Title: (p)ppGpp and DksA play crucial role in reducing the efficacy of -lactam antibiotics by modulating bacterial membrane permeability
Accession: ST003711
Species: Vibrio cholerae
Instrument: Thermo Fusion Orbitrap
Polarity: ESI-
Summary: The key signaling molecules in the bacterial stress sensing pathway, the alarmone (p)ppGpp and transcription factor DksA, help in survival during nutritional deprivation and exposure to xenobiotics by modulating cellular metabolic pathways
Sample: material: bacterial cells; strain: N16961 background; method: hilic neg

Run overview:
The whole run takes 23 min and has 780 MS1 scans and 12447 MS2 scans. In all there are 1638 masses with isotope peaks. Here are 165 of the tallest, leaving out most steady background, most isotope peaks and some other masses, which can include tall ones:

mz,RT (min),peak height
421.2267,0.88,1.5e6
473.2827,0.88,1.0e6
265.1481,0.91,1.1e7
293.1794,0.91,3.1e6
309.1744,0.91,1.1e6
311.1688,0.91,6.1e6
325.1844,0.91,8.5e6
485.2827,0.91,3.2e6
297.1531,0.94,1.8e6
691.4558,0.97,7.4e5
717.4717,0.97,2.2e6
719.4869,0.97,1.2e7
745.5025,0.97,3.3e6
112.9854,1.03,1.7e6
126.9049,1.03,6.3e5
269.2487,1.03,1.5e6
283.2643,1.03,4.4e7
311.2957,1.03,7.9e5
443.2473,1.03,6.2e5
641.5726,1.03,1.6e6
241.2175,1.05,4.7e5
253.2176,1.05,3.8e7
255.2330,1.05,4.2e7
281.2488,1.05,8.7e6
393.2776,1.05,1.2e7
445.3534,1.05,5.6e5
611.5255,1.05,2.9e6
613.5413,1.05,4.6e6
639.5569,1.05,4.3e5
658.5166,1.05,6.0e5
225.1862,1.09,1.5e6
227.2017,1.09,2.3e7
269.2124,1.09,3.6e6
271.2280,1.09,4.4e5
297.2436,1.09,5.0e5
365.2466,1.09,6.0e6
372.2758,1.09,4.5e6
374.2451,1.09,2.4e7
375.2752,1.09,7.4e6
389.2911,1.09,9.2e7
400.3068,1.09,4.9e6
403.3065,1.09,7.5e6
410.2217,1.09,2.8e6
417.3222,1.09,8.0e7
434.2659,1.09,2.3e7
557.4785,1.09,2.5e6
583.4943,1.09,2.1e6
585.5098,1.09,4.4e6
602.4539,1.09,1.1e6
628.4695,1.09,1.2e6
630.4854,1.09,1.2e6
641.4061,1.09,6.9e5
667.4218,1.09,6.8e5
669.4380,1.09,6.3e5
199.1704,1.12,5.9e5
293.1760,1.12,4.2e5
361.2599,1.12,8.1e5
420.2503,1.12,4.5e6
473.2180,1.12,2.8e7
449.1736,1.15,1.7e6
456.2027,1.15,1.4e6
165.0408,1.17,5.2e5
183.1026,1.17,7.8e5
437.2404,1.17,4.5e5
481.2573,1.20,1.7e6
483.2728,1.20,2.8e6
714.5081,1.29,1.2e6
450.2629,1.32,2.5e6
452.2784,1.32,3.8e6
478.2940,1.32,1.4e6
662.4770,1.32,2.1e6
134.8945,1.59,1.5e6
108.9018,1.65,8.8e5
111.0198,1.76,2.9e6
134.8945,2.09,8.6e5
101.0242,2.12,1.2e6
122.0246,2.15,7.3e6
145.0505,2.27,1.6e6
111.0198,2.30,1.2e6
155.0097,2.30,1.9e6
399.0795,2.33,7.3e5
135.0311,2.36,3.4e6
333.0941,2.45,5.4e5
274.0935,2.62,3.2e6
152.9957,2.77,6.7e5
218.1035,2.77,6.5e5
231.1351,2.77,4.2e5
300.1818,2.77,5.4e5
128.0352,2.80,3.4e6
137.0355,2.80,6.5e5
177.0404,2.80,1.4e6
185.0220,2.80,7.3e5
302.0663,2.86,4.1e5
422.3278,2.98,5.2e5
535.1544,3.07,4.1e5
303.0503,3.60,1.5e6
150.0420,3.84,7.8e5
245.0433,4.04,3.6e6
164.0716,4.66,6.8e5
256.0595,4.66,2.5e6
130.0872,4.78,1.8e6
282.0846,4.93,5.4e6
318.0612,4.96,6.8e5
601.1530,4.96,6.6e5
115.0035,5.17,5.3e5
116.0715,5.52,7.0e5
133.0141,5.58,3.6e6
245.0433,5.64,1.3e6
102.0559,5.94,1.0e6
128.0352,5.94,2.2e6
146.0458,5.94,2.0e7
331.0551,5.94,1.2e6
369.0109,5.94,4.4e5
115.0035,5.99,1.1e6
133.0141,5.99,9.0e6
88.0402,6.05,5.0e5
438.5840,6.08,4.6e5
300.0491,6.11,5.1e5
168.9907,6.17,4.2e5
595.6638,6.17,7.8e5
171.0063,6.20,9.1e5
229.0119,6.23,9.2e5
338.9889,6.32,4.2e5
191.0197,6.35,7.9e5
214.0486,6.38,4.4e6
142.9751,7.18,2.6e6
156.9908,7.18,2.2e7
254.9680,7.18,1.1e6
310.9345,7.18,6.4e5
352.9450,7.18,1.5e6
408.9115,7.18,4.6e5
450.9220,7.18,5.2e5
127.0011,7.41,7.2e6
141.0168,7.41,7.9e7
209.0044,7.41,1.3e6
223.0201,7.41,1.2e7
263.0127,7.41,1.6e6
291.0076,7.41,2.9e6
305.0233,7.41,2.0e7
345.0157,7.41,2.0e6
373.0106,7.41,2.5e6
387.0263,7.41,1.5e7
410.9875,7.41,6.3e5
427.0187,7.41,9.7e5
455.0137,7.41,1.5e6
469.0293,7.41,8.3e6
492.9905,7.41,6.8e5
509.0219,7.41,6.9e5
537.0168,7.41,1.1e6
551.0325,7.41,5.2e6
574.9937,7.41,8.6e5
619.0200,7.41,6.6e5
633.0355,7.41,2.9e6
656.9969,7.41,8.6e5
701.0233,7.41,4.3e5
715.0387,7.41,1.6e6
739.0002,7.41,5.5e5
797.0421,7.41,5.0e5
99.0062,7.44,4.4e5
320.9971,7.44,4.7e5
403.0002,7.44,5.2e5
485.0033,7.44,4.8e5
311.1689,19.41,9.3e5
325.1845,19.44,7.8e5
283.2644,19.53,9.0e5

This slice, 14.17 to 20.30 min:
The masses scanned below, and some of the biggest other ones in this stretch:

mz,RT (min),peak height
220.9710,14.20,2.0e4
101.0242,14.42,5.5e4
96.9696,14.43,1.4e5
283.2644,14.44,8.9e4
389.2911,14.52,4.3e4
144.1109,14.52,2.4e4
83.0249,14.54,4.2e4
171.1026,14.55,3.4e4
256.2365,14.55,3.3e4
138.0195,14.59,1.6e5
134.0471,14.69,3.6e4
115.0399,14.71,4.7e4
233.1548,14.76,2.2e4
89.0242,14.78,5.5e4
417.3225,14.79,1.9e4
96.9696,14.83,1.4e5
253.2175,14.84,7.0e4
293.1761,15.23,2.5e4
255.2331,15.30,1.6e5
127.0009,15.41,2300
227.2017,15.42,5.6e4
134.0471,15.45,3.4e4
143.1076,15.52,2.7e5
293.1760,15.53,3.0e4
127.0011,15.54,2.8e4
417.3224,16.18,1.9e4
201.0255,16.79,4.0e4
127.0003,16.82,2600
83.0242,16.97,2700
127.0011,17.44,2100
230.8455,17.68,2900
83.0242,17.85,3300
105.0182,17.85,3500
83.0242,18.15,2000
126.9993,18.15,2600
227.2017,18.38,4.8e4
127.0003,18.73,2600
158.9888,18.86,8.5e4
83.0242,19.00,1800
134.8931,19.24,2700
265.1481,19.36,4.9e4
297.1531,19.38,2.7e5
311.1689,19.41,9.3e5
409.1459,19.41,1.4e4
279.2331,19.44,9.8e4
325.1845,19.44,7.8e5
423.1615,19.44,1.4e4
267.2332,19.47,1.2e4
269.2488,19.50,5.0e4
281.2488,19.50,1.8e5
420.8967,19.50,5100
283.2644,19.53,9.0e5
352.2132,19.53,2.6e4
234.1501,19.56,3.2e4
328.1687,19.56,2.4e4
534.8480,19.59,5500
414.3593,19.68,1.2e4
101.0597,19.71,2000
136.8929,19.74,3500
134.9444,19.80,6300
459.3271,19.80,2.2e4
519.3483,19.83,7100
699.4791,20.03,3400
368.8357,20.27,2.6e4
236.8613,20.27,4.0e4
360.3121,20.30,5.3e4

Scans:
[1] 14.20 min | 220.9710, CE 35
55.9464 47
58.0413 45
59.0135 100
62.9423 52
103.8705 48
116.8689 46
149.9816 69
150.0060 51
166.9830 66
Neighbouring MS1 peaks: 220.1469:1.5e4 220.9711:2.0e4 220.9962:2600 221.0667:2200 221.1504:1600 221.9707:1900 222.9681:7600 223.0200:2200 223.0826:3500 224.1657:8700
Reads as inorganic or metal-containing ion. (p = 0.65)

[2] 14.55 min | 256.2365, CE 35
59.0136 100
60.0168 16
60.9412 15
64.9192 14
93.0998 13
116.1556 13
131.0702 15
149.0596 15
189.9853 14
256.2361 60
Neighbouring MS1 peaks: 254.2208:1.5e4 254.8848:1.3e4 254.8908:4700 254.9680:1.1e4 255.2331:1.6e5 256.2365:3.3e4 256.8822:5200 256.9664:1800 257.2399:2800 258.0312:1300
The ion is C16H31O2-. The selected precursor is its M+1 isotope peak.

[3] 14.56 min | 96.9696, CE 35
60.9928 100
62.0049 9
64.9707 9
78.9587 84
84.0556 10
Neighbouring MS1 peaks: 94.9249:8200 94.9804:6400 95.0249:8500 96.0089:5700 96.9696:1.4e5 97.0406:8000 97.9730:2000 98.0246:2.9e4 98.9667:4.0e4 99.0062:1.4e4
CH2ClO3-; most likely CH3ClO3 as [M-H]-. No structure assigned. This scan alone may not settle the call. (p = 0.82).
Chance of each structure: chloromethanetriol, OC(O)(O)Cl as [M-H]- 0.24 | Carbonic acid, O=C(O)O as [M+Cl]- 0.06 | something else 0.70

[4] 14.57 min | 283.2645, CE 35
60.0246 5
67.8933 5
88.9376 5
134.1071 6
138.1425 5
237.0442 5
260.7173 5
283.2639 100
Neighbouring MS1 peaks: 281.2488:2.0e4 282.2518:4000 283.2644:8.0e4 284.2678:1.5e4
Ion formula probably C18H35O2-.

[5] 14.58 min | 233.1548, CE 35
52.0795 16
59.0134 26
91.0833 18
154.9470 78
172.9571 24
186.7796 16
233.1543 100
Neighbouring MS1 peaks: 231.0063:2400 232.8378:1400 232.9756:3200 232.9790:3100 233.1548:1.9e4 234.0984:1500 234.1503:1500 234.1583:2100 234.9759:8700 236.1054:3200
The ion is C15H21O2-. This scan alone may not settle the call. Some main peaks are unassigned, so the spectrum may be mixed.

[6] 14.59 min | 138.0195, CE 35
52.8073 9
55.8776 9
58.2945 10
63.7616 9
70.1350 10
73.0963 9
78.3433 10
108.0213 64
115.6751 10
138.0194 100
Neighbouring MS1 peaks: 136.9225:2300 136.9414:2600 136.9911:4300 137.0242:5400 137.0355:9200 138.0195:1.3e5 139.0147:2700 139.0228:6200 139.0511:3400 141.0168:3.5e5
Ion formula probably C6H4NO3-.

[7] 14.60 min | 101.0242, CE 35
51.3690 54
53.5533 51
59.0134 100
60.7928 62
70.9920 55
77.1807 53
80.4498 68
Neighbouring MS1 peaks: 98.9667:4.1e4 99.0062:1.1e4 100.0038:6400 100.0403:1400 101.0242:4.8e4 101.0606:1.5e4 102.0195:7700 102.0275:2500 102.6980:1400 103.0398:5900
The ion is C4H5O3-. This scan alone may not settle the call. Some main peaks are unassigned, so the spectrum may be mixed.

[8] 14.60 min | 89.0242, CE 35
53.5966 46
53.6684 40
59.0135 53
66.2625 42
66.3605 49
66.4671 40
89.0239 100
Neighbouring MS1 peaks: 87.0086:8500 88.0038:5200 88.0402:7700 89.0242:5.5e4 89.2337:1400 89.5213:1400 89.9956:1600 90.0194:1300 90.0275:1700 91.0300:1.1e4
The ion is C3H5O3-. This scan alone may not settle the call. Some main peaks are unassigned, so the spectrum may be mixed.

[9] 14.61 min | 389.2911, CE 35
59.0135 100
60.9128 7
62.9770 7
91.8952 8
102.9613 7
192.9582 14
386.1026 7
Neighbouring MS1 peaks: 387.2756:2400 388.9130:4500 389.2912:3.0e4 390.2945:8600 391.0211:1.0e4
Ion formula probably C21H41O6-. (p = 0.65)

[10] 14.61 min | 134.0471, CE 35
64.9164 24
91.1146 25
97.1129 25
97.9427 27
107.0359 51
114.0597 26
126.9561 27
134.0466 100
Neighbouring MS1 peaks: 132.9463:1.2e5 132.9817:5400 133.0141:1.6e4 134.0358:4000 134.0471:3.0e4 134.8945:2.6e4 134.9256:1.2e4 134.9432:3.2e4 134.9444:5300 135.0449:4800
Ion formula probably C5H4N5-. Some main peaks are unassigned, so the spectrum may be mixed.

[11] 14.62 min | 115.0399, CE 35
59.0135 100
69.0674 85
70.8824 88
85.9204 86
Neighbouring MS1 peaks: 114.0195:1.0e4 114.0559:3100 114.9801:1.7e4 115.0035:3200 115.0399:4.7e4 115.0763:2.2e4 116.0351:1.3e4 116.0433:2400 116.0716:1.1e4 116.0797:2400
The ion is C5H7O3-. This scan alone may not settle the call. Some main peaks are unassigned, so the spectrum may be mixed. The spectrum may be mixed.

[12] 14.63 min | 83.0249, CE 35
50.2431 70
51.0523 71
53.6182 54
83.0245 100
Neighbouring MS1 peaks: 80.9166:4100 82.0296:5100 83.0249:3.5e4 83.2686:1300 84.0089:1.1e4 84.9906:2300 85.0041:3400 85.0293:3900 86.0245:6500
Ion formula probably C3H3N2O-. This scan alone may not settle the call. Some main peaks are unassigned, so the spectrum may be mixed.

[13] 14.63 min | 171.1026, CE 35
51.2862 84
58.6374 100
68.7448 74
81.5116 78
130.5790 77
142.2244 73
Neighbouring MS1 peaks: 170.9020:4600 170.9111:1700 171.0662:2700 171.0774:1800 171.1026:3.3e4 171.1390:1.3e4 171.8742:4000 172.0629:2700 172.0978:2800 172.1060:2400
Ion formula probably C9H15O3-. This scan alone may not settle the call. Some main peaks are unassigned, so the spectrum may be mixed.

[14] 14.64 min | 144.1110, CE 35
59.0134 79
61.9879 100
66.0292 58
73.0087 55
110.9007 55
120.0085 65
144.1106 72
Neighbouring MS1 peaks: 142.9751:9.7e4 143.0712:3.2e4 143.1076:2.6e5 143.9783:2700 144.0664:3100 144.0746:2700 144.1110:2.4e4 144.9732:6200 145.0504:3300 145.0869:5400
Ion formula probably C8H15O2-. The selected precursor is its M+1 isotope peak.

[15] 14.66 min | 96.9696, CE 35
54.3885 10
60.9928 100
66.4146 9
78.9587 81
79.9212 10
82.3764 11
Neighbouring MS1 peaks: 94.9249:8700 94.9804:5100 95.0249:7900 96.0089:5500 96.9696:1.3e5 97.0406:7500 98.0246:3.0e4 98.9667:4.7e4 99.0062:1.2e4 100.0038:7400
CH2ClO3-; most likely CH3ClO3 as [M-H]-. No structure assigned. This scan alone may not settle the call. (p = 0.80).
Chance of each structure: chloromethanetriol, OC(O)(O)Cl as [M-H]- 0.28 | Carbonic acid, O=C(O)O as [M+Cl]- 0.06 | something else 0.66

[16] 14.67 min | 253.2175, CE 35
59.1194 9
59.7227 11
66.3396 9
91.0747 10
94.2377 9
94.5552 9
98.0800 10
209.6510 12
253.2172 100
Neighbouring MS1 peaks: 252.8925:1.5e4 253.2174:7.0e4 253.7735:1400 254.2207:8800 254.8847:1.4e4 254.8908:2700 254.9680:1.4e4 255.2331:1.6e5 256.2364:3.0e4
Ion formula probably C16H29O2-. This scan alone may not settle the call.

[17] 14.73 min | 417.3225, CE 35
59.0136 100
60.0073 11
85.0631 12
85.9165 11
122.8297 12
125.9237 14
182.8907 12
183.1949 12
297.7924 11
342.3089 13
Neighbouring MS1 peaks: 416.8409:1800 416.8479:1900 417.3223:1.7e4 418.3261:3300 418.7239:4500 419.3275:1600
Ion formula probably C23H45O6-. Some main peaks are unassigned, so the spectrum may be mixed.

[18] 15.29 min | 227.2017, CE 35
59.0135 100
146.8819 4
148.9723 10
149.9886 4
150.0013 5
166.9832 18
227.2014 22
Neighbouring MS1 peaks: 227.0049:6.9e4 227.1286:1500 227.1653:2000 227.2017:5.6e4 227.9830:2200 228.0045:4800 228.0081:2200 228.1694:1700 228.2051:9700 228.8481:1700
C14H27O2-; most likely C14H28O2 as [M-H]-. No structure assigned. (p = 0.93). Likely class: Fatty Acyls.
Chance of each structure for C14H28O2 [M-H]-: Dodecyl acetate, CCCCCCCCCCCCOC(C)=O 0.11 | Myristic acid, CCCCCCCCCCCCCC(=O)O 0.10 | something else 0.79

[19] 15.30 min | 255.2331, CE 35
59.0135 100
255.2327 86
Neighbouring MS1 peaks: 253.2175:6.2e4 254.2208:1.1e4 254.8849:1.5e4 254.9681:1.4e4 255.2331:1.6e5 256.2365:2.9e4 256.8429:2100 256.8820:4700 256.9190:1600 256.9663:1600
C16H31O2-; most likely C16H32O2 as [M-H]-. No structure assigned. (p = 0.95).
Chance of each structure for C16H32O2 [M-H]-: Tetradecyl acetate, CCCCCCCCCCCCCCOC(C)=O 0.15 | tetradecan-2-yl acetate, CCCCCCCCCCCCC(C)OC(C)=O 0.04 | tetradecan-6-yl acetate, CCCCCCCCC(CCCCC)OC(C)=O 0.04 | tetradecan-7-yl acetate, CCCCCCCC(CCCCCC)OC(C)=O 0.03 | something else 0.74

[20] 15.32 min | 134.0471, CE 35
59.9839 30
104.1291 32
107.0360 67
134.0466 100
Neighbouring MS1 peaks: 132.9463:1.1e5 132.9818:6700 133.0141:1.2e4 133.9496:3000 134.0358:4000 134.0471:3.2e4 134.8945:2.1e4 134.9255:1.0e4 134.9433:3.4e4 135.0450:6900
The ion is C5H4N5-. (p = 1.00)

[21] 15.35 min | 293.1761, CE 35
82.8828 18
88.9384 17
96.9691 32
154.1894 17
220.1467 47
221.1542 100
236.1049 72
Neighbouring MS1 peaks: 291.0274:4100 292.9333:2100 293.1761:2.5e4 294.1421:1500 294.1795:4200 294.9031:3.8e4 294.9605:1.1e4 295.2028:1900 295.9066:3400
The ion is C17H25O4-. (p = 1.00)

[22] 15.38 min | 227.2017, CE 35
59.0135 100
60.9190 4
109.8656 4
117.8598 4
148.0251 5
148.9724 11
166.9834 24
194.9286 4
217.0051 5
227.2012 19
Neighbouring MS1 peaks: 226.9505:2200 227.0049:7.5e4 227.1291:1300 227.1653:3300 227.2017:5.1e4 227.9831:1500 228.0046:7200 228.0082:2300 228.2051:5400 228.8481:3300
C14H27O2-; most likely C14H28O2 as [M-H]-. No structure assigned. (p = 0.93).
Chance of each structure for C14H28O2 [M-H]-: Dodecyl acetate, CCCCCCCCCCCCOC(C)=O 0.11 | Myristic acid, CCCCCCCCCCCCCC(=O)O 0.10 | something else 0.79

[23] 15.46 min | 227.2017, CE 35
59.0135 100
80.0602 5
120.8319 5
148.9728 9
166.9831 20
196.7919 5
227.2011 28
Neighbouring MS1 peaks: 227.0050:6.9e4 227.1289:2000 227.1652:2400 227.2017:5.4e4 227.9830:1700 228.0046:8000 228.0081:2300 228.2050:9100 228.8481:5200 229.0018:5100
C14H27O2-; most likely C14H28O2 as [M-H]-. No structure assigned. (p = 0.94).
Chance of each structure for C14H28O2 [M-H]-: Dodecyl acetate, CCCCCCCCCCCCOC(C)=O 0.11 | Myristic acid, CCCCCCCCCCCCCC(=O)O 0.10 | something else 0.79

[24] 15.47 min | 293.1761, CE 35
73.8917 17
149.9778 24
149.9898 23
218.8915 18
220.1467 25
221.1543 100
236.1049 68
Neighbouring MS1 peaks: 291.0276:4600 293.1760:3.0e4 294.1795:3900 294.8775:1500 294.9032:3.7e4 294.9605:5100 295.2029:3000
The ion is C17H25O4-. (p = 1.00)

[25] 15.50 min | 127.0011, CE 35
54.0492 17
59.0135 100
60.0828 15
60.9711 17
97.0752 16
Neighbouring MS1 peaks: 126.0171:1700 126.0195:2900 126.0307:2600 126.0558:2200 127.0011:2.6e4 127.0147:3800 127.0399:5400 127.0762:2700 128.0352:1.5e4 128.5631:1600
The ion is C3H4NaO4-. Another ion of the same compound would help confirm this. (p = 0.90)

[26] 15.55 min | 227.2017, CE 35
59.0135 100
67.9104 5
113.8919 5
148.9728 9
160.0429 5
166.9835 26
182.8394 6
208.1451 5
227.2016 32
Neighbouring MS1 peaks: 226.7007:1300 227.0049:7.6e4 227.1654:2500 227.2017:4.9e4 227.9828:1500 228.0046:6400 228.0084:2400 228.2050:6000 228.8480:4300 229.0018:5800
C14H27O2-; most likely C14H28O2 as [M-H]-. No structure assigned. (p = 0.93). Likely class: Fatty Acyls.
Chance of each structure for C14H28O2 [M-H]-: Dodecyl acetate, CCCCCCCCCCCCOC(C)=O 0.11 | Myristic acid, CCCCCCCCCCCCCC(=O)O 0.10 | something else 0.79

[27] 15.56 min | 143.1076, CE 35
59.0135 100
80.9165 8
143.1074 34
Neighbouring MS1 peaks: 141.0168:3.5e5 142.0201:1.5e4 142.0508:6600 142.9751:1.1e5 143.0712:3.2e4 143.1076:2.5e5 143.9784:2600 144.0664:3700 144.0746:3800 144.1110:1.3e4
The ion is C8H15O2-. (p = 0.99)

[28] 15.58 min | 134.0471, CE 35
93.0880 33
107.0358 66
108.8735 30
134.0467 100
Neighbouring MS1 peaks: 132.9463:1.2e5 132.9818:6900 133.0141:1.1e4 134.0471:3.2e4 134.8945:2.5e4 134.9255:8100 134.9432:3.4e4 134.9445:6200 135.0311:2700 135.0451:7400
The ion is C5H4N5-. (p = 1.00)

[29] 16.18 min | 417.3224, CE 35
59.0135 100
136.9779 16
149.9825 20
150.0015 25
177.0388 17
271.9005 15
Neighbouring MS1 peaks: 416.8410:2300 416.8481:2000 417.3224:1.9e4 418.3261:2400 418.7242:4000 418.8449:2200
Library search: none. Formula candidates: C23H45O6-, score 0.26.

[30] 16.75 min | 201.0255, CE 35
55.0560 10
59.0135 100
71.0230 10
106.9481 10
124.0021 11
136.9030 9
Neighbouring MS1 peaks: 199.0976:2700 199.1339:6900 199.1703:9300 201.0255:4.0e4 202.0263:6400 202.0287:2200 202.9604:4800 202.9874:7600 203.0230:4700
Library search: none. Formula candidates: C5H13O4S2-, score 0.11.

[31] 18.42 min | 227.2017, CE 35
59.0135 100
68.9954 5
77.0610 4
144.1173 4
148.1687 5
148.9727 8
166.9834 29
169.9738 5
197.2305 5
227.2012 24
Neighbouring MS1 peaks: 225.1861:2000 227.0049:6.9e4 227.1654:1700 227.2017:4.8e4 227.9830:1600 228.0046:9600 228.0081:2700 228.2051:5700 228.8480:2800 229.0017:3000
C14H27O2-; most likely C14H28O2 as [M-H]-. No structure assigned. This scan alone may not settle the call. (p = 0.76) The spectrum may be mixed.
Chance of each structure for C14H28O2 [M-H]-: Dodecyl acetate, CCCCCCCCCCCCOC(C)=O 0.22 | something else 0.78

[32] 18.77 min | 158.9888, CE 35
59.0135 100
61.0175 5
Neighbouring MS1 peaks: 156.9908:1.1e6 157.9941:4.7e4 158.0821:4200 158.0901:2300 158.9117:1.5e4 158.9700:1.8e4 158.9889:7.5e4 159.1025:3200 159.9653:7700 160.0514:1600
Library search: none. Formula candidates: C3H8ClO3S-, score 0.10.

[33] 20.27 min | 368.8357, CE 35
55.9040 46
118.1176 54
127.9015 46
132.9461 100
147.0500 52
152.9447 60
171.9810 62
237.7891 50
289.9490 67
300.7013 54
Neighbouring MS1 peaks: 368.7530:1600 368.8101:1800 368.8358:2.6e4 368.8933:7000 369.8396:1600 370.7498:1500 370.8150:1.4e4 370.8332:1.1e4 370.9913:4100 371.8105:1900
Reads as inorganic or metal-containing ion. (p = 0.65)

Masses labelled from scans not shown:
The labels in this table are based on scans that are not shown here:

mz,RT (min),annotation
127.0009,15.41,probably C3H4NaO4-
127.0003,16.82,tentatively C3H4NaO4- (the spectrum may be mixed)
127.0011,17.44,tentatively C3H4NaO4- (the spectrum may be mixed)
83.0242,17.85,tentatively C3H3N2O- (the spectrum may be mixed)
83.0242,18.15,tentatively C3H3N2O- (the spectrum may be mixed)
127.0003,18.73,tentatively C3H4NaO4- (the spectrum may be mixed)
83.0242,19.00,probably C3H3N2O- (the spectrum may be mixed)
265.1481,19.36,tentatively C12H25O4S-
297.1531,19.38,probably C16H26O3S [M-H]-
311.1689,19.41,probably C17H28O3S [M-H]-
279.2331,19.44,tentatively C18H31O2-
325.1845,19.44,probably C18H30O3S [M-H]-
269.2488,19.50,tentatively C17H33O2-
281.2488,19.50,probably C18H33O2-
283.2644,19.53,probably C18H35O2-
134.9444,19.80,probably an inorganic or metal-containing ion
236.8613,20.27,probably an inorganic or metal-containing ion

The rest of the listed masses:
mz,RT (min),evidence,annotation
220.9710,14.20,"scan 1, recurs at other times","probably an inorganic or metal-containing ion (perhaps background, or a peak's tail)"
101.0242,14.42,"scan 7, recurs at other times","probably C4H5O3- (the spectrum may be mixed) (perhaps background, or a peak's tail)"
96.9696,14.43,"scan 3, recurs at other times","probably CH3ClO3 [M-H]- (perhaps background, or a peak's tail)"
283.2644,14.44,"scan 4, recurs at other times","tentatively C18H35O2- (perhaps background, or a peak's tail)"
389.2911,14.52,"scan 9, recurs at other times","tentatively C21H41O6- (perhaps background, or a peak's tail)"
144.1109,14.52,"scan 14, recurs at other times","perhaps an isotope peak of C8H15O2- (perhaps background, or a peak's tail)"
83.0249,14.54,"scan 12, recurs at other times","tentatively C3H3N2O- (the spectrum may be mixed) (perhaps background, or a peak's tail)"
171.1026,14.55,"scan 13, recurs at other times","tentatively C9H15O3- (the spectrum may be mixed) (perhaps background, or a peak's tail)"
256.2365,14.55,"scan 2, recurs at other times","perhaps an isotope peak of C16H31O2- (perhaps background, or a peak's tail)"
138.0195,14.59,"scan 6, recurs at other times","tentatively C6H4NO3- (perhaps background, or a peak's tail)"
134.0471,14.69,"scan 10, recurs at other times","tentatively C5H4N5- (the spectrum may be mixed) (perhaps background, or a peak's tail)"
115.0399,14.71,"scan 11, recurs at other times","probably C5H7O3- (the spectrum may be mixed) (perhaps background, or a peak's tail)"
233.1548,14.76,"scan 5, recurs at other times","probably C15H21O2- (the spectrum may be mixed) (perhaps background, or a peak's tail)"
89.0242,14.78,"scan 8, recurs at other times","probably C3H5O3- (the spectrum may be mixed) (perhaps background, or a peak's tail)"
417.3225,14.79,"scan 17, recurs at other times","tentatively C23H45O6- (the spectrum may be mixed) (perhaps background, or a peak's tail)"
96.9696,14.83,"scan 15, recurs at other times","probably CH3ClO3 [M-H]- (perhaps background, or a peak's tail)"
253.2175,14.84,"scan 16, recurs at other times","tentatively C16H29O2- (perhaps background, or a peak's tail)"
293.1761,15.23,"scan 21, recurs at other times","C17H25O4- (perhaps background, or a peak's tail)"
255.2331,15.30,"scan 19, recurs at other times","probably C16H32O2 [M-H]- (perhaps background, or a peak's tail)"
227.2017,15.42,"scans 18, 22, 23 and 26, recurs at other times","probably C14H28O2 [M-H]- (perhaps background, or a peak's tail)"
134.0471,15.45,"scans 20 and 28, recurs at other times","C5H4N5- (perhaps background, or a peak's tail)"
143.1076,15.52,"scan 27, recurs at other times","C8H15O2- (perhaps background, or a peak's tail)"
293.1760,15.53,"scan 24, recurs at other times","C17H25O4- (perhaps background, or a peak's tail)"
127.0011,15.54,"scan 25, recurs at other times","probably C3H4NaO4- (perhaps background, or a peak's tail)"
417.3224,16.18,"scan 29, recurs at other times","unknown (perhaps background, or a peak's tail)"
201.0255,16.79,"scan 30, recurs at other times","unknown (perhaps background, or a peak's tail)"
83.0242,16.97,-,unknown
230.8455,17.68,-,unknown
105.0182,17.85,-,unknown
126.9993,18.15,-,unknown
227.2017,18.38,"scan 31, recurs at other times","probably C14H28O2 [M-H]- (the spectrum may be mixed) (perhaps background, or a peak's tail)"
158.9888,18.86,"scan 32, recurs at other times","unknown (perhaps background, or a peak's tail)"
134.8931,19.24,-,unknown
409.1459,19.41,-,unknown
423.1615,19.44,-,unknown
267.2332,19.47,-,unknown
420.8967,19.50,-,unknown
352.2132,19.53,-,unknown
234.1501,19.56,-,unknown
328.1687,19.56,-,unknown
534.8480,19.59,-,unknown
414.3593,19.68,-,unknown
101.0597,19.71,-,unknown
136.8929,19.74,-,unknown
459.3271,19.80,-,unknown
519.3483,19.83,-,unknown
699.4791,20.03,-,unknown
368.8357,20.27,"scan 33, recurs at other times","probably an inorganic or metal-containing ion (perhaps background, or a peak's tail)"
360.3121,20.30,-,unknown